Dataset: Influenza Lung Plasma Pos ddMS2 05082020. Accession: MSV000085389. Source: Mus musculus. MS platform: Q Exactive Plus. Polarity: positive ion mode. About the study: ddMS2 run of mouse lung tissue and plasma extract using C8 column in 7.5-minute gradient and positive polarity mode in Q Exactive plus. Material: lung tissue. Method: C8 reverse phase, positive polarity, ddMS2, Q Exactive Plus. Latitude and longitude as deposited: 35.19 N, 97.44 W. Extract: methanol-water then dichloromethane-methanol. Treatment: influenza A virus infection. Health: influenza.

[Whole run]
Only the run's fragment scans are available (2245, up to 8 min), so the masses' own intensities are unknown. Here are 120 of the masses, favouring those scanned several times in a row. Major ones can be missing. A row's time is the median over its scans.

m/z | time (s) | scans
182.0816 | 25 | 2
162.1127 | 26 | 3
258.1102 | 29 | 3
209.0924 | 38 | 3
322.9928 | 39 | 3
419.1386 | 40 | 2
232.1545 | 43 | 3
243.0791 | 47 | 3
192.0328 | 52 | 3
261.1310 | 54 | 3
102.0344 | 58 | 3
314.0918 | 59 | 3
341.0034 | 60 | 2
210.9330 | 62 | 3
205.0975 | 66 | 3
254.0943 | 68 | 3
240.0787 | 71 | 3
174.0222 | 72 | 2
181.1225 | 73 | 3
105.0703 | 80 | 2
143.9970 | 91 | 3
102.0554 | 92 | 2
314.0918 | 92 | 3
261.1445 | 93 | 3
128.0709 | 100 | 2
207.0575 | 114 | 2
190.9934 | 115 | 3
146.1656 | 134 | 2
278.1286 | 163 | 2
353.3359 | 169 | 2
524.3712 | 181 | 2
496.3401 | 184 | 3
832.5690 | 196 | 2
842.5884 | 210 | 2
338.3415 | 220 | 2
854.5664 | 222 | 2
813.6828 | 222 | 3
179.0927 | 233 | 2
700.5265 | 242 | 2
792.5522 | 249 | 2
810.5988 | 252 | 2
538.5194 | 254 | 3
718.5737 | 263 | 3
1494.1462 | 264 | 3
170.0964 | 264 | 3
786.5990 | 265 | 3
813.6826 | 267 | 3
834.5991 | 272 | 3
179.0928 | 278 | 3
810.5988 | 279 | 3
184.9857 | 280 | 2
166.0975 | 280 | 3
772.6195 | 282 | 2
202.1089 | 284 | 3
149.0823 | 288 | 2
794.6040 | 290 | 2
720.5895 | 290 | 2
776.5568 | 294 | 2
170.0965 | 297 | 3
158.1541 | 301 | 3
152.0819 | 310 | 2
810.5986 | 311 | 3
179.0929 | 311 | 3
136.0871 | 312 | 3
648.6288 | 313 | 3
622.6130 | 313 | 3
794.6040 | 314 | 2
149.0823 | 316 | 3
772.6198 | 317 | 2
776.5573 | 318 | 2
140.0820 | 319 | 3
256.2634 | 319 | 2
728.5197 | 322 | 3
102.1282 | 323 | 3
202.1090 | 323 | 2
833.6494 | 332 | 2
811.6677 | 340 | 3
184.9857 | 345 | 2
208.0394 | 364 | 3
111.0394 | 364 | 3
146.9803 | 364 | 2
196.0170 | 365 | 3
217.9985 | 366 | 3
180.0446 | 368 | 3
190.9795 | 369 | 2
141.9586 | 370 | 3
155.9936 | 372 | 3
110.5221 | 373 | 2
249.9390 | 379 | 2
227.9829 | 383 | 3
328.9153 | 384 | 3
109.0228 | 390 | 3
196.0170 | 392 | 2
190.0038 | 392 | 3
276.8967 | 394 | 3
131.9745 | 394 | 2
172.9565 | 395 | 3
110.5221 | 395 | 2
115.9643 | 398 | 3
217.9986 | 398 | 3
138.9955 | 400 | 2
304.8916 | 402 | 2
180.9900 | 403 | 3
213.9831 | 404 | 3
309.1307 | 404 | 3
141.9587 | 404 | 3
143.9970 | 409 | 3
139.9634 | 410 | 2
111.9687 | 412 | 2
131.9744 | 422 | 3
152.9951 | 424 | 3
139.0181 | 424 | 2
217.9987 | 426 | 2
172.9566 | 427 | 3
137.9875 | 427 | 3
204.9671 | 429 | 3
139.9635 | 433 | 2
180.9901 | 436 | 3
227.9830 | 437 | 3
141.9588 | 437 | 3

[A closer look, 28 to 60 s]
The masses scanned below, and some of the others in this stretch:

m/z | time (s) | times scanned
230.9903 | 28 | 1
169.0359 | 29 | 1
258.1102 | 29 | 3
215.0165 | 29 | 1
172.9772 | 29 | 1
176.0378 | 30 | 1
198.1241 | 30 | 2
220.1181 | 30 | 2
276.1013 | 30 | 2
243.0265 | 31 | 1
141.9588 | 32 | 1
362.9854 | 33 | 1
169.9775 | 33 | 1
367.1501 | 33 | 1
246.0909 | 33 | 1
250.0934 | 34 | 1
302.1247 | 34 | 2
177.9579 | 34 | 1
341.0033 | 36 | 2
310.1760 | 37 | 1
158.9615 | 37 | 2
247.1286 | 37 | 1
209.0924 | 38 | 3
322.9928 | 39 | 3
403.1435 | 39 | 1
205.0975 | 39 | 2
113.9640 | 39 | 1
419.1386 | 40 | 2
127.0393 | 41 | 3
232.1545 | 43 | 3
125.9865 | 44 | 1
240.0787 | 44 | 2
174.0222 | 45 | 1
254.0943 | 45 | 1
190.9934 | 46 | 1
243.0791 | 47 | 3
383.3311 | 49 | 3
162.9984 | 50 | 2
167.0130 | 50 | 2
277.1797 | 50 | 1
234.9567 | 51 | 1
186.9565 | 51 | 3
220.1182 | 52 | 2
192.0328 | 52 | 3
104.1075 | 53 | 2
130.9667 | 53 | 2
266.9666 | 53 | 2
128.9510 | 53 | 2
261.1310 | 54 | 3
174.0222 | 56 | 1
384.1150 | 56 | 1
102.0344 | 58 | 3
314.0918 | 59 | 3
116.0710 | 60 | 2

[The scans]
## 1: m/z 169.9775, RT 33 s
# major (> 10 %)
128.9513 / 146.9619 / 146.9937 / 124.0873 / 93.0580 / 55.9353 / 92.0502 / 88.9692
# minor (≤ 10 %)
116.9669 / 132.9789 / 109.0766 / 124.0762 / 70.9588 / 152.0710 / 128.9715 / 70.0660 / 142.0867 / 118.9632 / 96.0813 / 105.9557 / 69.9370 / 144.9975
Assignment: Likely iron adduct ion: FeC4H6N2O2+.

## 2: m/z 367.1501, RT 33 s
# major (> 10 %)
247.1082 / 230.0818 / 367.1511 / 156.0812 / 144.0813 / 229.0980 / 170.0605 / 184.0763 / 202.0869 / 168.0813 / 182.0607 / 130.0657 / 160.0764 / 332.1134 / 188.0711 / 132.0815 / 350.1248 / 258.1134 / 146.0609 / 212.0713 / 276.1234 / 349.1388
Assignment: The ion at 184.0763 would be the monomer if this is a proton-bound dimer. Neutral losses: NH3 to 350.1248. Low-mass fragments fit 156.0812 C11H10N+, 144.0813 C10H10N+, 132.0815 C9H10N+, 130.0657 C9H8N+.

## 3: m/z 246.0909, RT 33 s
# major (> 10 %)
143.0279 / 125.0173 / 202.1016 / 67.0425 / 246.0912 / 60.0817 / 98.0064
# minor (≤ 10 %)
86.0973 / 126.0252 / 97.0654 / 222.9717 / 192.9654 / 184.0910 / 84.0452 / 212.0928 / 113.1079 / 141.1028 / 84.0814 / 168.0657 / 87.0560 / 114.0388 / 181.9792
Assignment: Likely formula C9H16N3O3S ([M]+, ion C9H16N3O3S+). Class: Carboxylic acids and derivatives.
Ranked candidates: C[N+](C)(C)C(C(=O)[O-])C(O)c1c[nH]c(=S)[nH]1 as [M+H]+: 27%; C[N+](C)(C)C(Cc1cnc(SO)[nH]1)C(=O)O as [M]+: 21%; not listed: 52%
Peak assignments: 60.0817: C3H10N+; 84.0452: C4H6NO+; 86.0973: C5H12N+; 97.0654: C6H9O+; 98.0064: C4H4NS+; 125.0173: C5H5N2S+; 143.0279: C5H7N2OS+; 184.0910: C8H14N3S+ loss of CH2O3; 202.1016: C8H16N3OS+ loss of CO2; 246.0912: C9H16N3O3S+ precursor

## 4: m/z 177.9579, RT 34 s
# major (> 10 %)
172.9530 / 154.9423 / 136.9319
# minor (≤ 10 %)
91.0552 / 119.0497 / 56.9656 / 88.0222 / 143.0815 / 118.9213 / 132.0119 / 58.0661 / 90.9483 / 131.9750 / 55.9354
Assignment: Likely inorganic or metal-containing ion.

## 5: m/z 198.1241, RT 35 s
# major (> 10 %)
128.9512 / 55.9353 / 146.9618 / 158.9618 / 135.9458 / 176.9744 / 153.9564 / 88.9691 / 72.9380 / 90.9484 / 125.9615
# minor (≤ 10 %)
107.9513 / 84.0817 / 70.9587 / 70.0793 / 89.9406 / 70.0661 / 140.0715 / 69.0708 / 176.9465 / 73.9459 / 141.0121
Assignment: Tentative composition C9H16N3O2+. A better scan would help confirm this. Much of the strong signal is not assigned to this ion.

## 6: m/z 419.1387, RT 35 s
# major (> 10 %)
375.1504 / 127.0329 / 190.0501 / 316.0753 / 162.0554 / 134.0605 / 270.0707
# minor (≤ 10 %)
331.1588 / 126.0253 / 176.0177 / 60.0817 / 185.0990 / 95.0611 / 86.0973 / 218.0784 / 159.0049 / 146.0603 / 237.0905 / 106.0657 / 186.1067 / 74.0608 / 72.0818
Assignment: Neutral losses: CO2 to 375.1504. Formula candidates: C19H23N4O5S+, score 0.67. The first would be C19H22N4O5S as [M+H]+. Assuming C19H23N4O5S+: fragments: 375.1504 C18H23N4O3S+, 270.0707 C14H12N3OS+, 218.0784 C7H12N3O5+, 186.1067 C8H16N3S+, 176.0177 C9H6NOS+, 162.0554 C9H8NO2+, 159.0049 C4H3N2O5+, 146.0603 C9H8NO+, 134.0605 C8H8NO+, 127.0329 C5H7N2S+, 106.0657 C7H8N+, 95.0611 C5H7N2+, 86.0973 C5H12N+, 60.0817 C3H10N+.

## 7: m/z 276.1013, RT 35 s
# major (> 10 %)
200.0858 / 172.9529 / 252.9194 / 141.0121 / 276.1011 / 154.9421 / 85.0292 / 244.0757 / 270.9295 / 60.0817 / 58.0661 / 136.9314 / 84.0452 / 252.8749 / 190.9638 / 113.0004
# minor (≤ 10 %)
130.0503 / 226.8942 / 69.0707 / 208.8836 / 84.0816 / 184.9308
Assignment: Neutral losses: CH4O to 244.0757. Low-mass fragments fit 130.0503 C5H8NO3+, 85.0292 C4H5O2+, 84.0816 C5H10N+, 84.0452 C4H6NO+, 69.0707 C5H9+, 60.0817 C3H10N+, 58.0661 C3H8N+.

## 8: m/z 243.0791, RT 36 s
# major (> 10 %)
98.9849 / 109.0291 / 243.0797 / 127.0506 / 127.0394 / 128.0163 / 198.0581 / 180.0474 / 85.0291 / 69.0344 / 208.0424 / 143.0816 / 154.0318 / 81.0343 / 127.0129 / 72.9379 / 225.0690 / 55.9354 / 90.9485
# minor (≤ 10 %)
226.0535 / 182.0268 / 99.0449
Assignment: Likely iron adduct ion: FeC9H19N2O2+. A better scan would help confirm this.

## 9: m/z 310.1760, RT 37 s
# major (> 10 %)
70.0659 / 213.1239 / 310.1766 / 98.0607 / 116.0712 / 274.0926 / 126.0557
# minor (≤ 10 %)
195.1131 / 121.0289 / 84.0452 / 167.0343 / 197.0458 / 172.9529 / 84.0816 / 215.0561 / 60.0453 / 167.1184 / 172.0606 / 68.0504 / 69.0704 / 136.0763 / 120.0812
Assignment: Likely Pro-Pro-Pro, O=C(O)C1CCCN1C(=O)C1CCCN1C(=O)C1CCCN1 or a close isomer (C15H23N3O4, [M+H]+). Class: Polypeptides.
Peak assignments: 70.0659: C4H8N+; 84.0452: C4H6NO+; 98.0607: C5H8NO+; 116.0712: C5H10NO2+; 121.0289: C7H5O2+; 126.0557: C6H8NO2+; 167.0343: C8H7O4+; 195.1131: C10H15N2O2+; 213.1239: C10H17N2O3+ loss of C5H7NO; 310.1766: C15H24N3O4+ precursor

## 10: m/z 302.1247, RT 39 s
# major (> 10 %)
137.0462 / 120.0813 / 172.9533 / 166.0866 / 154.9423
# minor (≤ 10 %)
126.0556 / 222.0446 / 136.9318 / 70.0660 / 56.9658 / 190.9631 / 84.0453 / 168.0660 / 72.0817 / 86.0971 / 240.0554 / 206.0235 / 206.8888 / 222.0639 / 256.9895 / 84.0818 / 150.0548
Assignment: Low-mass fragments fit 126.0556 C6H8NO2+, 120.0813 C8H10N+, 84.0453 C4H6NO+, 70.0660 C4H8N+. Formula candidates: C14H24NO2S2+, score 0.22.

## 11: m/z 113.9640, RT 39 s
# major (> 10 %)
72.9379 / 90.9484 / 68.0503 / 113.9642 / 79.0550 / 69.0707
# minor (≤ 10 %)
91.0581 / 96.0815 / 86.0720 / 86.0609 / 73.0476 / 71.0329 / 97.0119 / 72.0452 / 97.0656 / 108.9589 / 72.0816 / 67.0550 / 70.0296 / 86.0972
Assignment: Likely iron adduct ion: FeC2H4NO+.

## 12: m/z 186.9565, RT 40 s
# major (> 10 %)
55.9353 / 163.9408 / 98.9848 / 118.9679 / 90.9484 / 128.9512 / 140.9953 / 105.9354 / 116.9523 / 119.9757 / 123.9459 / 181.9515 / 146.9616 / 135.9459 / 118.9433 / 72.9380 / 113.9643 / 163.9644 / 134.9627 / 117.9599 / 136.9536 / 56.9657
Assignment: Likely inorganic or metal-containing ion.

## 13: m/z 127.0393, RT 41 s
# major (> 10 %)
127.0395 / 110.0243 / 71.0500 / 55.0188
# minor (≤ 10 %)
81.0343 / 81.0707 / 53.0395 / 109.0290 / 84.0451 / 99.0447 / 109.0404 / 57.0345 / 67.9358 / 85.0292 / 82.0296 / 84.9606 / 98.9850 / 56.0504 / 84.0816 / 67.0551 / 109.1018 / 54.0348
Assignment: Ion formula C6H7O3+; adduct and structure open.
Peak assignments: 53.0395: C4H5+ loss of C2H2O3; 55.0188: C3H3O+ loss of C3H4O2; 57.0345: C3H5O+ loss of C3H2O2; 71.0500: C4H7O+ loss of C2O2; 81.0343: C5H5O+ loss of CH2O2; 85.0292: C4H5O2+ loss of C2H2O; 99.0447: C5H7O2+ loss of CO; 109.0290: C6H5O2+ loss of H2O; 127.0395: C6H7O3+ precursor

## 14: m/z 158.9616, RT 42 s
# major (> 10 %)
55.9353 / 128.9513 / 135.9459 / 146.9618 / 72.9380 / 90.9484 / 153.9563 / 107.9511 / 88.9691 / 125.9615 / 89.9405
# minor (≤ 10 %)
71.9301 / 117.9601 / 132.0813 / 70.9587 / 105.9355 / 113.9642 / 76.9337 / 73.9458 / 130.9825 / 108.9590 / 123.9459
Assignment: Likely salt cluster ion.

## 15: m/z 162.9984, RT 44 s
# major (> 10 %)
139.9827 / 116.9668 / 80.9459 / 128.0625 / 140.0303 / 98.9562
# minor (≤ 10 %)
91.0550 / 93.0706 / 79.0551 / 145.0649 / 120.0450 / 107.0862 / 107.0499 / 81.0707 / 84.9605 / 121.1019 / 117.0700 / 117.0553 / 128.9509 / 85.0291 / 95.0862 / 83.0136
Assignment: Likely inorganic or metal-containing ion. A better scan would help confirm this.

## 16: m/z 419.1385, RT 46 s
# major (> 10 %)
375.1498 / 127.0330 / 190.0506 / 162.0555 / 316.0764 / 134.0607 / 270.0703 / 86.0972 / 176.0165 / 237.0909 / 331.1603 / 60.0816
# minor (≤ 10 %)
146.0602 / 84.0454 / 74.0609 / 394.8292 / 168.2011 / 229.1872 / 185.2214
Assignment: Formula candidates: C19H23N4O5S+, score 0.68. The first would be C19H22N4O5S as [M+H]+. Assuming C19H23N4O5S+: assigned product ions: 375.1498 C18H23N4O3S+, 331.1603 C17H23N4OS+, 316.0764 C15H14N3O3S+, 270.0703 C14H12N3OS+, 190.0506 C10H8NO3+, 162.0555 C9H8NO2+, 146.0602 C9H8NO+, 134.0607 C8H8NO+, 127.0330 C5H7N2S+, 86.0972 C5H12N+, 84.0454 C4H6NO+, 74.0609 C3H8NO+, 60.0816 C3H10N+.

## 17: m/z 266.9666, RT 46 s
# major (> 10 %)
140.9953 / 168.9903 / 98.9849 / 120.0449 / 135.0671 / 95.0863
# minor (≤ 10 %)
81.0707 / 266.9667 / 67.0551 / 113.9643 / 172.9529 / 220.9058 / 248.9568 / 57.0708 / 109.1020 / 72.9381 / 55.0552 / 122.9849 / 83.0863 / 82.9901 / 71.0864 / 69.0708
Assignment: [M+H]+ of C3H8O10P2; a weak lead is 2,3-Bisphosphoglyceric acid, O=C(O)C(COP(=O)(O)O)OP(=O)(O)O or something close to it.
Ranked candidates for C3H8O10P2 [M+H]+: 2,3-Bisphosphoglyceric acid, O=C(O)C(COP(=O)(O)O)OP(=O)(O)O: 43%; 1,3-Bisphosphoglyceric acid, O=C(OP(=O)(O)O)C(O)COP(=O)(O)O: 33%; phosphono 3-hydroxy-2-phosphonooxypropanoate, O=C(OP(=O)(O)O)C(CO)OP(=O)(O)O: 8%; (1,2-dihydroxy-3-oxo-3-phosphonooxypropyl)phosphonic acid, O=C(OP(=O)(O)O)C(O)C(O)P(=O)(O)O: 6%; not listed: 10%
Peak assignments: 82.9901: H4O3P+; 98.9849: H4O4P+; 122.9849: C2H4O4P+; 140.9953: C2H6O5P+; 168.9903: C3H6O6P+ loss of H3PO4; 248.9568: C3H7O9P2+ loss of H2O; 266.9667: C3H9O10P2+ precursor

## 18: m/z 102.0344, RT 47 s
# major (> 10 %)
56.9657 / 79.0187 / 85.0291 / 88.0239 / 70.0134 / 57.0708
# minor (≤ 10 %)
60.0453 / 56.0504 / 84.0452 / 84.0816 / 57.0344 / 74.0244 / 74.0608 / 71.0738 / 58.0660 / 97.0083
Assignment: Unassigned.

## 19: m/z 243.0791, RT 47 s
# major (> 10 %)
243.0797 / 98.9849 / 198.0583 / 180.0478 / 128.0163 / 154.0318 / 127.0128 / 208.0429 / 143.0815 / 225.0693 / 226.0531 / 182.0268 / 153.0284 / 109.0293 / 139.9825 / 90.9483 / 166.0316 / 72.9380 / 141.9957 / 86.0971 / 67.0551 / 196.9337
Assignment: Likely iron adduct ion: FeC9H19N2O2+.

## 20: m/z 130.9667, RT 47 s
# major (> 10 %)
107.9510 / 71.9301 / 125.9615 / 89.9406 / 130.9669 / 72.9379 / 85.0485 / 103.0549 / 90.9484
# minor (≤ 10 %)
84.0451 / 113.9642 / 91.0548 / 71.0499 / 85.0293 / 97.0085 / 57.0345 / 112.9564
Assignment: Likely inorganic or metal-containing ion.

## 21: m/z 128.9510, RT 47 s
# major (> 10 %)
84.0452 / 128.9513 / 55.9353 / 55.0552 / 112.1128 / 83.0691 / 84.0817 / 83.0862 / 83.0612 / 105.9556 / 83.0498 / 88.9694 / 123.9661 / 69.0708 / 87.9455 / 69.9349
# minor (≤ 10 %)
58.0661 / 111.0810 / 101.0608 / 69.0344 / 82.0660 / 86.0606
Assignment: Unassigned.

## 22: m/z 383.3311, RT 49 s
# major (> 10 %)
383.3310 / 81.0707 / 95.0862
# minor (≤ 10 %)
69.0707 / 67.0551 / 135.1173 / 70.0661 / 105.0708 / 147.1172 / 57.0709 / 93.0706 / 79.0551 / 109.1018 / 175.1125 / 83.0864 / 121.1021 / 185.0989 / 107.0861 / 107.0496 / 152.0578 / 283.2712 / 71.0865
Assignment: Low-mass fragments fit 147.1172 C11H15+, 135.1173 C10H15+, 121.1021 C9H13+, 109.1018 C8H13+, 107.0861 C8H11+, 107.0496 C7H7O+, 105.0708 C8H9+, 95.0862 C7H11+, 93.0706 C7H9+, 83.0864 C6H11+, 81.0707 C6H9+, 79.0551 C6H7+, 71.0865 C5H11+, 70.0661 C4H8N+, 69.0707 C5H9+, 67.0551 C5H7+, 57.0709 C4H9+.

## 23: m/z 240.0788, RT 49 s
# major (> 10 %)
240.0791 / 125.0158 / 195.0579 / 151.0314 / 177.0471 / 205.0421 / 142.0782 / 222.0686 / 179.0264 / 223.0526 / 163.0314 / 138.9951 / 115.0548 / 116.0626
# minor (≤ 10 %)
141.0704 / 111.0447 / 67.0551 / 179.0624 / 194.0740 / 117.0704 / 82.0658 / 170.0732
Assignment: [M+H]+ of C12H14ClNO2, probably Hydroxynorketamine, NC1(c2ccccc2Cl)CCCC(O)C1=O. Class: Benzene and substituted derivatives.
Ranked candidates for C12H14ClNO2 [M+H]+: Hydroxynorketamine, NC1(c2ccccc2Cl)CCCC(O)C1=O: 72%; 2-amino-2-(2-chlorophenyl)-5-hydroxycyclohexan-1-one, NC1(c2ccccc2Cl)CCC(O)CC1=O: 5%; not listed: 23%
Peak assignments: 67.0551: C5H7+; 82.0658: C5H8N+; 111.0447: C6H7O2+; 115.0548: C9H7+; 116.0626: C9H8+•; 117.0704: C9H9+; 125.0158: C7H6Cl+ chlorobenzyl; 138.9951: C7H4ClO+; 141.0704: C11H9+; 142.0782: C11H10+•; 151.0314: C9H8Cl+ loss of C3H7NO2; 163.0314: C10H8Cl+ loss of C2H7NO2; 170.0732: C9H13ClN+ loss of C3H2O2; 177.0471: C11H10Cl+ loss of CH5NO2; 179.0264: C10H8ClO+ loss of C2H7NO; 179.0624: C11H12Cl+ loss of CH3NO2; 194.0740: C11H13ClN+ loss of CH2O2; 195.0579: C11H12ClO+ loss of CH3NO; 205.0421: C12H10ClO+ loss of H2O + NH3; 222.0686: C12H13ClNO+ loss of H2O; 223.0526: C12H12ClO2+ loss of NH3; 240.0791: C12H15ClNO2+ precursor

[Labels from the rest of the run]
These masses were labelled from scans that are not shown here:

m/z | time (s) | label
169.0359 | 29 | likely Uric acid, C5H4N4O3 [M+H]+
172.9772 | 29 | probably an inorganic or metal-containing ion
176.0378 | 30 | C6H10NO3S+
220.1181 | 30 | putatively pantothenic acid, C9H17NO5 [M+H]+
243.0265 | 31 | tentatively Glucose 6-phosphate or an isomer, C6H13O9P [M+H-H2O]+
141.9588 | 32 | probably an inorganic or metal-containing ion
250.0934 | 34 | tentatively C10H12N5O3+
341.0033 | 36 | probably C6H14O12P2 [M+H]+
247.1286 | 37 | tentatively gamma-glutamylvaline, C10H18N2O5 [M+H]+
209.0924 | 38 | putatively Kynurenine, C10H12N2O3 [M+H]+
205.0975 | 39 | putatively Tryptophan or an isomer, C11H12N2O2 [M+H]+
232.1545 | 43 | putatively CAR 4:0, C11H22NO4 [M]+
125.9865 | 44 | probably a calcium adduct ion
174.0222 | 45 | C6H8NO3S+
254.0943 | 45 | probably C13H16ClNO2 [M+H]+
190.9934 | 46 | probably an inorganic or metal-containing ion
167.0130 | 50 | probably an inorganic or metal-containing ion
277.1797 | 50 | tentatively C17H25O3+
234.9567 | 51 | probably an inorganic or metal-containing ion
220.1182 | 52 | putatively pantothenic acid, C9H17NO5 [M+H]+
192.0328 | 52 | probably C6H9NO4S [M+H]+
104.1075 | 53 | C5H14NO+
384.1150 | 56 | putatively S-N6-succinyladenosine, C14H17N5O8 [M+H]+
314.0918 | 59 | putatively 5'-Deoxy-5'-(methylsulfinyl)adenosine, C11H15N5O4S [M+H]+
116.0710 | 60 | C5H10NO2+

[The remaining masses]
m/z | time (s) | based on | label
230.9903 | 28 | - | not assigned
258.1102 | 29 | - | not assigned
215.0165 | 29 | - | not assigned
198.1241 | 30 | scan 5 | tentatively C9H16N3O2+ (the spectrum may be mixed)
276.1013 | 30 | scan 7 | not assigned
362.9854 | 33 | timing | probably [M+Na]+ of the molecule that gives 341.0033 (C6H14O12P2)
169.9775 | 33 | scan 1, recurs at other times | probably an iron adduct ion (perhaps background, or a peak's tail)
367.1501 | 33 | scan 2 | not assigned
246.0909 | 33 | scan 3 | probably C9H16N3O3S [M]+
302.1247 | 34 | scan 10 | not assigned
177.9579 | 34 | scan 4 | probably an inorganic or metal-containing ion
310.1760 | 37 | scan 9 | likely Pro-Pro-Pro or an isomer, C15H23N3O4 [M+H]+
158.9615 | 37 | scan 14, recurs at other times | probably a salt cluster ion (perhaps background, or a peak's tail)
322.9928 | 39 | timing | probably [M+H-H2O]+ of the molecule that gives 341.0033 (C6H14O12P2)
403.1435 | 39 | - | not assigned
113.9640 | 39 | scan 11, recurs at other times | probably an iron adduct ion (perhaps background, or a peak's tail)
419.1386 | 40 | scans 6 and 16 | not assigned
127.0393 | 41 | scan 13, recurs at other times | C6H7O3+ (perhaps background, or a peak's tail)
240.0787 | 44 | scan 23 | likely Hydroxynorketamine, C12H14ClNO2 [M+H]+
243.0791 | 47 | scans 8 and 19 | probably an iron adduct ion
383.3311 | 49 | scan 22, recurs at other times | not assigned (perhaps background, or a peak's tail)
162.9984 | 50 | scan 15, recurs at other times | probably an inorganic or metal-containing ion (perhaps background, or a peak's tail)
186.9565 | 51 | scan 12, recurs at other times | probably an inorganic or metal-containing ion (perhaps background, or a peak's tail)
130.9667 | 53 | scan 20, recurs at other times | probably an inorganic or metal-containing ion (perhaps background, or a peak's tail)
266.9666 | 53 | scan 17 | tentatively 2,3-Bisphosphoglyceric acid or an isomer, C3H8O10P2 [M+H]+
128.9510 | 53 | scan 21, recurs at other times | not assigned (perhaps background, or a peak's tail)
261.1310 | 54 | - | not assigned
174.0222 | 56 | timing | probably [M+H-H2O]+ of the molecule that gives 192.0328 (C6H9NO4S)
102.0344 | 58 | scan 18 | not assigned

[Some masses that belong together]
- At 36 s, 3 masses probably come from one molecule, C6H14O12P2: 341.0033 [M+H]+, 362.9854 [M+Na]+ and 322.9928 [M+H-H2O]+.
- At 52 s, 2 masses probably come from one molecule, C6H9NO4S: 192.0328 [M+H]+ and 174.0222 [M+H-H2O]+.